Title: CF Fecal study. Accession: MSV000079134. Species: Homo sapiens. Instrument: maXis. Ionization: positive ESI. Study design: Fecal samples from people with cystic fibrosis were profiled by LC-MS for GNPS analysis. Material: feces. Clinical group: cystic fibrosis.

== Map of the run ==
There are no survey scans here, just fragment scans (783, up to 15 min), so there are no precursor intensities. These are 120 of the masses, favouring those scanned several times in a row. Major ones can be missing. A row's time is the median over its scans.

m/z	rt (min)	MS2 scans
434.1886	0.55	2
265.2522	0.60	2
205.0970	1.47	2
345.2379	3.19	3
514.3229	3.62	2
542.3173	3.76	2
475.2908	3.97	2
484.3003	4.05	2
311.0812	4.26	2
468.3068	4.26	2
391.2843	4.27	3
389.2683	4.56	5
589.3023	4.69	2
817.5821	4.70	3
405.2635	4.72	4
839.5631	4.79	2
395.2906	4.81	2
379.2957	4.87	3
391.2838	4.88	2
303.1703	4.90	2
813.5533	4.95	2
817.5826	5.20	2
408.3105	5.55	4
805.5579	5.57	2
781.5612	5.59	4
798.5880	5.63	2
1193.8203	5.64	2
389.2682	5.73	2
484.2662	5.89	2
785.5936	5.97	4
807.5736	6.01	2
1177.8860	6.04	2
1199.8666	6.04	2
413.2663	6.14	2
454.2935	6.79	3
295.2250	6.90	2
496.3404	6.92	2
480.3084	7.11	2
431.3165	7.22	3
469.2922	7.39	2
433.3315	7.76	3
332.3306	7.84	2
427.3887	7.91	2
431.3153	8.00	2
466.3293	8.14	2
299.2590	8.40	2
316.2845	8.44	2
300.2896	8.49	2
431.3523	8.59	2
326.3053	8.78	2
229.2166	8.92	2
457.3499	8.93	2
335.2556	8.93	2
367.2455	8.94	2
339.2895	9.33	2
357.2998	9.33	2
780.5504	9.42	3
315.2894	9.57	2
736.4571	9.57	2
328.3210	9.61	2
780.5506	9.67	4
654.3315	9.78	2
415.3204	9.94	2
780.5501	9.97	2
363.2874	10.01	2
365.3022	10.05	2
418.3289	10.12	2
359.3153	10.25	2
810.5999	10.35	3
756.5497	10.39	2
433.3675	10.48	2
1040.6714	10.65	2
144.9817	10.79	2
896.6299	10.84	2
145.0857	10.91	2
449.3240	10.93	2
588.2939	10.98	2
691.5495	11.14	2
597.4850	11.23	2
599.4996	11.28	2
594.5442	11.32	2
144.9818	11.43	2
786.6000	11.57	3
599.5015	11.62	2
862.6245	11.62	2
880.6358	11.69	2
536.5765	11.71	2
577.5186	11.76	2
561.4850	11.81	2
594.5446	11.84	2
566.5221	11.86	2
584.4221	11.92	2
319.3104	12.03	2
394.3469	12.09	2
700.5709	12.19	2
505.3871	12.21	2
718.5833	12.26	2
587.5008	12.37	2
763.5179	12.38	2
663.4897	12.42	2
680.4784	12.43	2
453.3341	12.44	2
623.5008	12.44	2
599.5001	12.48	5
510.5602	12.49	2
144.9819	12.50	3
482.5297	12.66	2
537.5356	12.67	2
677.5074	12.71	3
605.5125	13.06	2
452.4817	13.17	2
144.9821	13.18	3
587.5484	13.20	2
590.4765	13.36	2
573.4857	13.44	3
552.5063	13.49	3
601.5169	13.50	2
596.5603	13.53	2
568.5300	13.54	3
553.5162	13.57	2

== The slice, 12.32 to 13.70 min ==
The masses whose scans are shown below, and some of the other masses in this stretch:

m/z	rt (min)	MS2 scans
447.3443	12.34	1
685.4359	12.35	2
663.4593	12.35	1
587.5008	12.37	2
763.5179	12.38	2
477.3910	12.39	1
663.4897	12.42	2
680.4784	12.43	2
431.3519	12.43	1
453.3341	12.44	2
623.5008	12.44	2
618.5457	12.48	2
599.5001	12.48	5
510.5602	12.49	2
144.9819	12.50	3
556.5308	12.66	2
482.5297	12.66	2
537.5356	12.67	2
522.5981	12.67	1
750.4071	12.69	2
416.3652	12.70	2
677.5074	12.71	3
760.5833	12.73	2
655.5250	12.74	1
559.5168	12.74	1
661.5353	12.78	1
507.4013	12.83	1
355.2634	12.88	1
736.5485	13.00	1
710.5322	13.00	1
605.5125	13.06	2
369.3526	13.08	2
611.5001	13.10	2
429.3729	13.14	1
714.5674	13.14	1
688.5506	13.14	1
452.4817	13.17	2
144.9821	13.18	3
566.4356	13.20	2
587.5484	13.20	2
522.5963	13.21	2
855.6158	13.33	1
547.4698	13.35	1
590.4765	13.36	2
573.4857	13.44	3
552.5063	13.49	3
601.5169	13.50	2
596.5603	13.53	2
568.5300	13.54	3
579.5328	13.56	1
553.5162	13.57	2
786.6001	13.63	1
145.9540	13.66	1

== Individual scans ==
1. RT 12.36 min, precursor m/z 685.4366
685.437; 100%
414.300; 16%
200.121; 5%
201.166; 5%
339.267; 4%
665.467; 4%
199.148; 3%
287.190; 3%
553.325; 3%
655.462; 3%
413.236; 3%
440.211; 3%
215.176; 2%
[M+Na]+ of C42H63O4P; best candidate, uncertain: Tris(2,4-di-tert-butylphenyl)phosphate, CC(C)(C)c1ccc(OP(=O)(Oc2ccc(C(C)(C)C)cc2C(C)(C)C)Oc2ccc(C(C)(C)C)cc2C(C)(C)C)c(C(C)(C)C)c1. This ion alone may not settle the call. (p = 0.67).
Peaks:
- 199.148 C15H19+
- 440.211 C26H33O4P+•
- 685.437 precursor

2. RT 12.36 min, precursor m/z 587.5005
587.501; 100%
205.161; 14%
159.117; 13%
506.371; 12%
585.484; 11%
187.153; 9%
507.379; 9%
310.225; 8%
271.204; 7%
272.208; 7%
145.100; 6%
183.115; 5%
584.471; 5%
Best ion formula, uncertain: C36H68NaO4+. This scan alone may not settle the call.

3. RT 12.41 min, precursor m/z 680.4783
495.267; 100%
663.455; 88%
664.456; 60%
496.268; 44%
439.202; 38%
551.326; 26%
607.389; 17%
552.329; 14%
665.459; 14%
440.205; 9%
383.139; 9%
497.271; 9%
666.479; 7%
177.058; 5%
Elutes with scan 1, and together they fit one molecule, C42H63O4P, as [M+Na]+ there and [M+NH4]+ here. Likely Tris(2,4-di-tert-butylphenyl)phosphate, CC(C)(C)c1ccc(OP(=O)(Oc2ccc(C(C)(C)C)cc2C(C)(C)C)Oc2ccc(C(C)(C)C)cc2C(C)(C)C)c(C(C)(C)C)c1 (C42H63O4P, [M+NH4]+). (p = 0.83). Likely class: Organic phosphoric acids and derivatives.
Ranked candidates for C42H63O4P [M+NH4]+:
- Tris(2,4-di-tert-butylphenyl)phosphate, CC(C)(C)c1ccc(OP(=O)(Oc2ccc(C(C)(C)C)cc2C(C)(C)C)Oc2ccc(C(C)(C)C)cc2C(C)(C)C)c(C(C)(C)C)c1 (83%)
- other (17%)
Peaks:
- 383.139 C22H24O4P+
- 439.202 C26H32O4P+
- 495.267 C30H40O4P+
- 551.326 C34H48O4P+
- 607.389 C38H56O4P+
- 663.455 C42H64O4P+
- 664.456 C42H65O4P+•

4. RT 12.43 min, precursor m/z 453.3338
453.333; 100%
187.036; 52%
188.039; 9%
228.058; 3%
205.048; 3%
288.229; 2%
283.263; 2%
Best ion formula, uncertain: C28H46NaO3+. (p = 0.58).
Ranked candidates for C28H46O3 [M+Na]+:
- Cc1c(O)cc2c(c1C=O)OC(C)(CCCC(C)CCCC(C)CCCC(C)C)CC2 (11%)
- Cc1cc(O)c(C=O)c2c1OC(C)(CCCC(C)CCCC(C)CCCC(C)C)CC2 (10%)
- CC(=O)c1c(O)ccc2c1OC(C)(CCCC(C)CCCC(C)CCCC(C)C)CC2 (6%)
- CC(=O)c1cc2c(cc1O)OC(C)(CCCC(C)CCCC(C)CCCC(C)C)CC2 (4%)
- other (69%)
Peaks:
- 187.036 C9H8NaO3+
- 283.263 C18H35O2+
- 453.333 precursor

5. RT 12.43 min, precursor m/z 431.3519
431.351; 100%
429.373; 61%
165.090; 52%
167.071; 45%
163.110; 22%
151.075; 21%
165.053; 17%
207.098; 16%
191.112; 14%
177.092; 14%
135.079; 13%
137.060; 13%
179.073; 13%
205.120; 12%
Best ion formula, uncertain: C28H47O3+. (p = 0.80).
Peaks:
- 135.079 C9H11O+
- 137.060 C8H9O2+
- 151.075 C9H11O2+
- 163.110 C11H15O+
- 165.053 C9H9O3+
- 165.090 C10H13O2+
- 167.071 C9H11O3+
- 431.351 precursor

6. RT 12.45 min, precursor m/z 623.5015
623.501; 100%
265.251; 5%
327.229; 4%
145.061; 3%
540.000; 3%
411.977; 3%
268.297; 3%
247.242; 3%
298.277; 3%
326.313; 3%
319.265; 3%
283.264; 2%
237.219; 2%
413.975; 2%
Best ion formula, uncertain: C39H68NaO4+. This ion alone may not settle the call.

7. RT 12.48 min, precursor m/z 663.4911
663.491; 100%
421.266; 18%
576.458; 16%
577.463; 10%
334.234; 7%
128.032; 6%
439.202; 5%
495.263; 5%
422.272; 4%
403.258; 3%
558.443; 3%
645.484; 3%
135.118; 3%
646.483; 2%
[M+Na]+ of C36H68N2O7; a weak lead is Topostin D (D640), CCCCCCCCCCCCCC(CC(=O)NCC(=O)NC(CO)C(=O)O)OC(=O)CCCCCCCCCCCC(C)C or something close to it. (p = 0.52). Likely class: Carboxylic acids and derivatives.
Peaks:
- 128.032 C3H7NNaO3+
- 334.234 C18H33NNaO3+
- 421.266 C21H38N2NaO5+
- 663.491 precursor

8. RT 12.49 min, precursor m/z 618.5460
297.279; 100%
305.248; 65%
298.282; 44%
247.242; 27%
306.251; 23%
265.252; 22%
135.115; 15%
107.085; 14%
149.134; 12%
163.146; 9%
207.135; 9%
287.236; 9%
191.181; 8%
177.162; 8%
C39H72NO4+; most likely C39H68O4 as [M+NH4]+. No structure assigned. (p = 0.85).
Peaks:
- 107.085 C8H11+
- 247.242 C18H31+
- 265.252 C18H33O+
- 287.236 C20H31O+
- 297.279 C19H37O2+
- 305.248 C20H33O2+

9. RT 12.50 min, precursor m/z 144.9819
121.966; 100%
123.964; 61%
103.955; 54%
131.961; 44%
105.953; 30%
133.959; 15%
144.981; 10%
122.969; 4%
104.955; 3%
Likely inorganic or metal-containing ion. (p = 0.80)

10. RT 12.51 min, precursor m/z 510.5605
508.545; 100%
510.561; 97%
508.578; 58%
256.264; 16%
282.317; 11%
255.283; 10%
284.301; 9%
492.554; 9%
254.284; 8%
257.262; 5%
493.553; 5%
Composition C34H72NO+; not identified further. This scan alone may not settle the call.

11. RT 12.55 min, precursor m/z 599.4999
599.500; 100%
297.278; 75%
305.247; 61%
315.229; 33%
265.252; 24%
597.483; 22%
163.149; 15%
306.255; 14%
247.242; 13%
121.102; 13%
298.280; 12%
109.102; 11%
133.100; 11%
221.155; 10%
Best ion formula, uncertain: C39H67O4+. This scan alone may not settle the call. (p = 0.74).
Peaks:
- 109.102 C8H13+
- 133.100 C10H13+
- 163.149 C12H19+
- 247.242 C18H31+
- 265.252 C18H33O+
- 297.278 C19H37O2+
- 305.247 C20H33O2+
- 306.255 C20H34O2+•
- 599.500 precursor

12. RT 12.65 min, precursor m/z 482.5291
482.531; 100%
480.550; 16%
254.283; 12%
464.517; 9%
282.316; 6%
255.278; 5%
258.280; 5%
Best ion formula, uncertain: C32H68NO+.

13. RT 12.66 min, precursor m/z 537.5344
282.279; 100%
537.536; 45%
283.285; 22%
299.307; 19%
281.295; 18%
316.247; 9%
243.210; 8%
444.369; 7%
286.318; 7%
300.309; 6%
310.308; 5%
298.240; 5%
[M+H]+ of C34H68N2O2; a weak lead is N-[2-(hexadecanoylamino)ethyl]hexadecanamide, CCCCCCCCCCCCCCCC(=O)NCCNC(=O)CCCCCCCCCCCCCCC or something close to it. (p = 0.67). Likely class: Fatty Acyls.
Peaks:
- 243.210 C18H27+
- 281.295 C18H37N2+
- 282.279 C18H36NO+
- 537.536 precursor

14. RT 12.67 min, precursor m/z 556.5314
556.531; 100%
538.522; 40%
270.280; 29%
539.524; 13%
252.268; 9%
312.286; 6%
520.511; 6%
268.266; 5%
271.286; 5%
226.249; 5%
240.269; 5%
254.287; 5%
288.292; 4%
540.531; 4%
Composition C34H70NO4+; not identified further. This scan alone may not settle the call.

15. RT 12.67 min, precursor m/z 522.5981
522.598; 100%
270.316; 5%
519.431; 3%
Best ion formula, uncertain: C36H76N+. This scan alone may not settle the call.

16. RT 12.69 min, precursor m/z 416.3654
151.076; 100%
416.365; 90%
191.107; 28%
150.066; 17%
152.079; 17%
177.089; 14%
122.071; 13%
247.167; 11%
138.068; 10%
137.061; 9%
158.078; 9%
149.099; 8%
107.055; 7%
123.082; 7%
Fragments with one fitting formula: 151.076 C9H11O2+, 122.071 C6H8N3+.

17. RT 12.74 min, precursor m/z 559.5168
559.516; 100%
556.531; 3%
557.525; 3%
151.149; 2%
Comes out with scan 13, and the two masses fit one molecule, C34H68N2O2, as [M+H]+ there and [M+Na]+ here. Without that clue: Likely inorganic or metal-containing ion. This scan alone may not settle the call. (p = 0.78)

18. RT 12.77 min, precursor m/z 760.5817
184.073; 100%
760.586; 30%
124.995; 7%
C42H83NO8P+; most likely C42H82NO8P as [M+H]+. No structure assigned. (p = 0.80). Likely class: Glycerophospholipids. This scan alone may not settle the call.
Peaks:
- 184.073 C5H15NO4P+
- 760.586 precursor

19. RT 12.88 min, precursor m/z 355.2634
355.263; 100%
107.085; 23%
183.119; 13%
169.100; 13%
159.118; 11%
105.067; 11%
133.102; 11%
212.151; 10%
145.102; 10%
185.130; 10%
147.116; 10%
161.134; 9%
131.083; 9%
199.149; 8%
Composition C24H35O2+; not identified further.

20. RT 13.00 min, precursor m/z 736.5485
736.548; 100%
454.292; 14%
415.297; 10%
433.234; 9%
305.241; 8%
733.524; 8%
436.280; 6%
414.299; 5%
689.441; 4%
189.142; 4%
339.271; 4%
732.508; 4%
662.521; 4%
Best ion formula, uncertain: C44H75NNaO6+.

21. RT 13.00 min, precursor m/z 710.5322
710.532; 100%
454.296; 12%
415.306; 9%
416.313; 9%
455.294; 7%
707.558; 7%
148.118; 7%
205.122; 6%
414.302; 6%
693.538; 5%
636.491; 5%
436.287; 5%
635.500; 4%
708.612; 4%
Best ion formula, uncertain: C44H72NO6+. This scan alone may not settle the call.

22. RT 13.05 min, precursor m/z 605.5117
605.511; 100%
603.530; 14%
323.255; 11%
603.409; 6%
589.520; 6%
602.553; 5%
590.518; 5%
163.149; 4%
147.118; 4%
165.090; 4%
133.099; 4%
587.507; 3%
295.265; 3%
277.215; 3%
Composition C36H70NaO5+; not identified further. This ion alone may not settle the call.

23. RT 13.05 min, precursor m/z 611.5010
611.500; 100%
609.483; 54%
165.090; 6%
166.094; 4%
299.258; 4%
Best ion formula, uncertain: C38H68NaO4+.

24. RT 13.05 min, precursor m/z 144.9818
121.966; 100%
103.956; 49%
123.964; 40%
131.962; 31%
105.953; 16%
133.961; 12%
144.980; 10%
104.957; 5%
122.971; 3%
Likely inorganic or metal-containing ion. (p = 0.80)

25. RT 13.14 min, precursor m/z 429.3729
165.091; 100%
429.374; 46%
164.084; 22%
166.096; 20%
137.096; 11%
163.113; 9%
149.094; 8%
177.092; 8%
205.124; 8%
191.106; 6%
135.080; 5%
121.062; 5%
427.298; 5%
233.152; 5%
C29H49O2+; most likely C29H48O2 as [M+H]+. No structure assigned. (p = 0.73). Likely class: Prenol lipids.
Peaks:
- 135.080 C9H11O+
- 137.096 C9H13O+
- 164.084 C10H12O2+•
- 165.091 C10H13O2+
- 191.106 C12H15O2+
- 233.152 C15H21O2+
- 429.374 precursor

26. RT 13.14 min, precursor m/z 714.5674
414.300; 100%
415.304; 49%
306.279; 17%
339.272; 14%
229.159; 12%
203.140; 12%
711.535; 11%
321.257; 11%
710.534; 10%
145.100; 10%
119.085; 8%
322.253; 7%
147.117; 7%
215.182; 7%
C44H76NO6+; most likely C44H75NO6 as [M+H]+. No structure assigned. (p = 0.87). Likely class: Steroids and steroid derivatives.
Ranked candidates for C44H75NO6 [M+H]+:
- CCCCCCCCC=CCCCCCCCC(=O)OC1CCC2(C)C(CCC3C2CC(O)C2(C)C(C(C)CCC(=O)NCC(=O)O)CCC32)C1 (in silico) (15%)
- other (85%)
Peaks:
- 119.085 C9H11+
- 145.100 C11H13+
- 147.117 C11H15+
- 229.159 C16H21O+
- 306.279 C20H36NO+
- 321.257 C24H33+
- 322.253 C23H32N+
- 414.300 C26H40NO3+

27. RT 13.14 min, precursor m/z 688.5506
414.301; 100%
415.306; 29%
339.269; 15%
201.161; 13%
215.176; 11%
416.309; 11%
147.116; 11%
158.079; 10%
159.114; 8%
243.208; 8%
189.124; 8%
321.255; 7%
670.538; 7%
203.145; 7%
[M+H]+ of C42H73NO6; a weak lead is CCCCCCCCCCCCCCCC(=O)OC1CCC2(C)C(CCC3C2CC(O)C2(C)C(C(C)CCC(=O)NCC(=O)O)CCC32)C1 or something close to it. (p = 0.52). Likely class: Steroids and steroid derivatives.
Ranked candidates for C42H73NO6 [M+H]+:
- CCCCCCCCCCCCCCCC(=O)OC1CCC2(C)C(CCC3C2CC(O)C2(C)C(C(C)CCC(=O)NCC(=O)O)CCC32)C1 (25%)
- CCCCCCCCCCCCCCCC(=O)OC1CC2C(CCC3CC(O)CCC32C)C2CCC(C(C)CCC(=O)NCC(=O)O)C12C (in silico) (7%)
- CCCCCCCCCCCCCCCC(=O)OC1CC2CC(O)CCC2(C)C2CCC3(C)C(C(C)CCC(=O)NCC(=O)O)CCC3C12 (in silico) (3%)
- other (65%)
Peaks:
- 147.116 C11H15+
- 339.269 C24H35O+
- 414.301 C26H40NO3+
- 670.538 C42H72NO5+

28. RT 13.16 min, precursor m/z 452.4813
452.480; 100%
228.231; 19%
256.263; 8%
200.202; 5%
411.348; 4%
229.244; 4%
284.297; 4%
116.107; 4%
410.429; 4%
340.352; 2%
C30H62NO+; most likely C30H61NO as [M+H]+. No structure assigned. This scan alone may not settle the call. (p = 0.73).
Ranked candidates for C30H61NO [M+H]+:
- N-hexadecyltetradecanamide, CCCCCCCCCCCCCCCCNC(=O)CCCCCCCCCCCCC (20%)
- N-octadecyldodecanamide, CCCCCCCCCCCCCCCCCCNC(=O)CCCCCCCCCCC (14%)
- N-tetradecylhexadecanamide, CCCCCCCCCCCCCCCC(=O)NCCCCCCCCCCCCCC (9%)
- N-dodecyloctadecanamide, CCCCCCCCCCCCCCCCCC(=O)NCCCCCCCCCCCC (8%)
- other (49%)
Peaks:
- 116.107 C6H14NO+
- 228.231 C14H30NO+
- 256.263 C16H34NO+
- 452.480 precursor

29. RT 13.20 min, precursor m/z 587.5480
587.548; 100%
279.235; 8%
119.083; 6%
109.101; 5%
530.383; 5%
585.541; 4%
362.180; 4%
Best ion formula, uncertain: C36H72N2NaO2+. This ion alone may not settle the call.

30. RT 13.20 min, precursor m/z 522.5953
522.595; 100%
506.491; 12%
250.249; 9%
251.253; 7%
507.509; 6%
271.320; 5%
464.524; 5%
Best ion formula, uncertain: C36H76N+. This scan alone may not settle the call.

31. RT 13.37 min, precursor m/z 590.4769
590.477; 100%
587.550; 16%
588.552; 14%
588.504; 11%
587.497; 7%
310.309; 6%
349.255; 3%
Best ion formula, uncertain: C34H65NNaO5+. This scan alone may not settle the call.

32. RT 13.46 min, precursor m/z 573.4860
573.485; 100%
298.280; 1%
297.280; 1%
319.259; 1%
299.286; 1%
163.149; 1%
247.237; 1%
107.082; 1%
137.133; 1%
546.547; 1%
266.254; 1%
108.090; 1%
Composition C35H66NaO4+; not identified further. This ion alone may not settle the call.

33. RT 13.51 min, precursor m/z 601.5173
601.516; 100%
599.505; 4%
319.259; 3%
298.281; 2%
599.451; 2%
Best ion formula, uncertain: C37H70NaO4+. This scan alone may not settle the call.

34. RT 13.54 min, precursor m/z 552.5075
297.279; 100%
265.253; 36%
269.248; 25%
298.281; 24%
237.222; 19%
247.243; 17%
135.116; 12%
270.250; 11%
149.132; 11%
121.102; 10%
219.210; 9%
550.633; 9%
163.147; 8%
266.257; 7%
Fragments with one fitting formula: 163.147 C12H19+, 149.132 C11H17+, 135.116 C10H15+.

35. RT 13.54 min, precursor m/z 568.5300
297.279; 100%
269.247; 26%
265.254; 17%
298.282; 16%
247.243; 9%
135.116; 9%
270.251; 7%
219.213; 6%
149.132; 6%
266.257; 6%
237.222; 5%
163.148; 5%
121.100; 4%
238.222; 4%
[M+NH4]+ of C35H66O4; a weak lead is 7-[(Z)-heptadec-10-enoyl]oxyoctadecanoic acid, CCCCCCC=CCCCCCCCCC(=O)OC(CCCCCCCCCCC)CCCCCC(=O)O or something close to it. (p = 0.52).
Peaks:
- 121.100 C9H13+
- 135.116 C10H15+
- 149.132 C11H17+
- 163.148 C12H19+
- 269.247 C17H33O2+
- 297.279 C19H37O2+

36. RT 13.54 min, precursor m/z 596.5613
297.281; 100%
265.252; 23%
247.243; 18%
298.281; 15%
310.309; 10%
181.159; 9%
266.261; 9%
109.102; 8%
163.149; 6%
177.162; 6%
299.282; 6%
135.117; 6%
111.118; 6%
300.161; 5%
Best ion formula, uncertain: C37H74NO4+. This ion alone may not settle the call.

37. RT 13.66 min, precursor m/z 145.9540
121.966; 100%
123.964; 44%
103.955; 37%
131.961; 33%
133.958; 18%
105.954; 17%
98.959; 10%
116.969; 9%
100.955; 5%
Likely inorganic or metal-containing ion. (p = 0.80)

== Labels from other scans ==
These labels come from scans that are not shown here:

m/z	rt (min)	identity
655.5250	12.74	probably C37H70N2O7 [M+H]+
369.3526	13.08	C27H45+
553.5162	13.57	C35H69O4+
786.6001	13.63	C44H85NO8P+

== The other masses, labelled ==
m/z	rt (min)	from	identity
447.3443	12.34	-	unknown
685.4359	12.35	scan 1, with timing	probably [M+Na]+ of the molecule that gives 680.4784 (likely Tris(2,4-di-tert-butylphenyl)phosphate), usually a lab contaminant
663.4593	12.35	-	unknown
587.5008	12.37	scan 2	tentatively C36H68NaO4+
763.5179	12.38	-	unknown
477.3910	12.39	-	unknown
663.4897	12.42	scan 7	tentatively Topostin D (D640) or an isomer, C36H68N2O7 [M+Na]+
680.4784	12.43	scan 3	likely Tris(2,4-di-tert-butylphenyl)phosphate, C42H63O4P [M+NH4]+, usually a lab contaminant
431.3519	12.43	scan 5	tentatively C28H47O3+
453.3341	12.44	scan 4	tentatively C28H46NaO3+
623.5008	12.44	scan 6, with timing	probably [M+Na]+ of the molecule that gives 618.5457 (C39H68O4)
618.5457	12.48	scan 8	probably C39H68O4 [M+NH4]+
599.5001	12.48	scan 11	tentatively C39H67O4+
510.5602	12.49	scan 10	probably C34H72NO+
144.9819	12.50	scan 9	probably an inorganic or metal-containing ion
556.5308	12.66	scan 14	probably C34H70NO4+
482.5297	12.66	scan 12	tentatively C32H68NO+
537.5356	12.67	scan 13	tentatively N-[2-(hexadecanoylamino)ethyl]hexadecanamide or an isomer, C34H68N2O2 [M+H]+, usually a lab contaminant
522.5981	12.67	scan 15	tentatively C36H76N+
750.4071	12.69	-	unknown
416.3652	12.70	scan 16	unknown
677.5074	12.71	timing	probably [M+Na]+ of the molecule that gives 655.5250 (C37H70N2O7)
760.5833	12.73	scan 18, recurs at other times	probably C42H82NO8P [M+H]+ (perhaps background, or a peak's tail)
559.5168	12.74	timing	probably [M+Na]+ of the molecule that gives 537.5356 (tentatively N-[2-(hexadecanoylamino)ethyl]hexadecanamide or an isomer), usually a lab contaminant
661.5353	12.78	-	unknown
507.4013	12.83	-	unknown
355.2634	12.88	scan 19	probably C24H35O2+
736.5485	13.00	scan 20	tentatively C44H75NNaO6+
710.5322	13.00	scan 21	tentatively C44H72NO6+
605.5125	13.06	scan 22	probably C36H70NaO5+
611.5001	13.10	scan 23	tentatively C38H68NaO4+
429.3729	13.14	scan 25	probably C29H48O2 [M+H]+
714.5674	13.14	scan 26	probably C44H75NO6 [M+H]+
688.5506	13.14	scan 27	tentatively CCCCCCCCCCCCCCCC(=O)OC1CCC2(C)C(CCC3C2CC(O)C2(C)C(C(C)CCC(=O)NCC(=O)O)CCC32)C1 or an isomer, C42H73NO6 [M+H]+
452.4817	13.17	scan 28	probably C30H61NO [M+H]+
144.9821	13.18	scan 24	probably an inorganic or metal-containing ion
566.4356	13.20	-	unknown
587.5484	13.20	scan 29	tentatively C36H72N2NaO2+
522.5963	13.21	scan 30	tentatively C36H76N+
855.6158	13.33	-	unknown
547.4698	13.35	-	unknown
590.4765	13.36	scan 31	tentatively C34H65NNaO5+
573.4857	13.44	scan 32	probably C35H66NaO4+
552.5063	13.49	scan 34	unknown
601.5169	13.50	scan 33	tentatively C37H70NaO4+
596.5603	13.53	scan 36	tentatively C37H74NO4+
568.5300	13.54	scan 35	tentatively 7-[(Z)-heptadec-10-enoyl]oxyoctadecanoic acid or an isomer, C35H66O4 [M+NH4]+
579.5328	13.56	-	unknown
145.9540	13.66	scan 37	probably an inorganic or metal-containing ion

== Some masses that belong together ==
- At 12.43 min, 2 masses probably come from one molecule, likely Tris(2,4-di-tert-butylphenyl)phosphate (C42H63O4P), usually a lab contaminant: 680.4784 [M+NH4]+ and 685.4359 [M+Na]+.
- At 12.48 min, 2 masses probably come from one molecule, C39H68O4: 618.5457 [M+NH4]+ and 623.5008 [M+Na]+.
- At 12.67 min, 2 masses probably come from one molecule, tentatively N-[2-(hexadecanoylamino)ethyl]hexadecanamide or an isomer (C34H68N2O2), usually a lab contaminant: 537.5356 [M+H]+ and 559.5168 [M+Na]+.
- At 12.74 min, 2 masses probably come from one molecule, C37H70N2O7: 655.5250 [M+H]+ and 677.5074 [M+Na]+.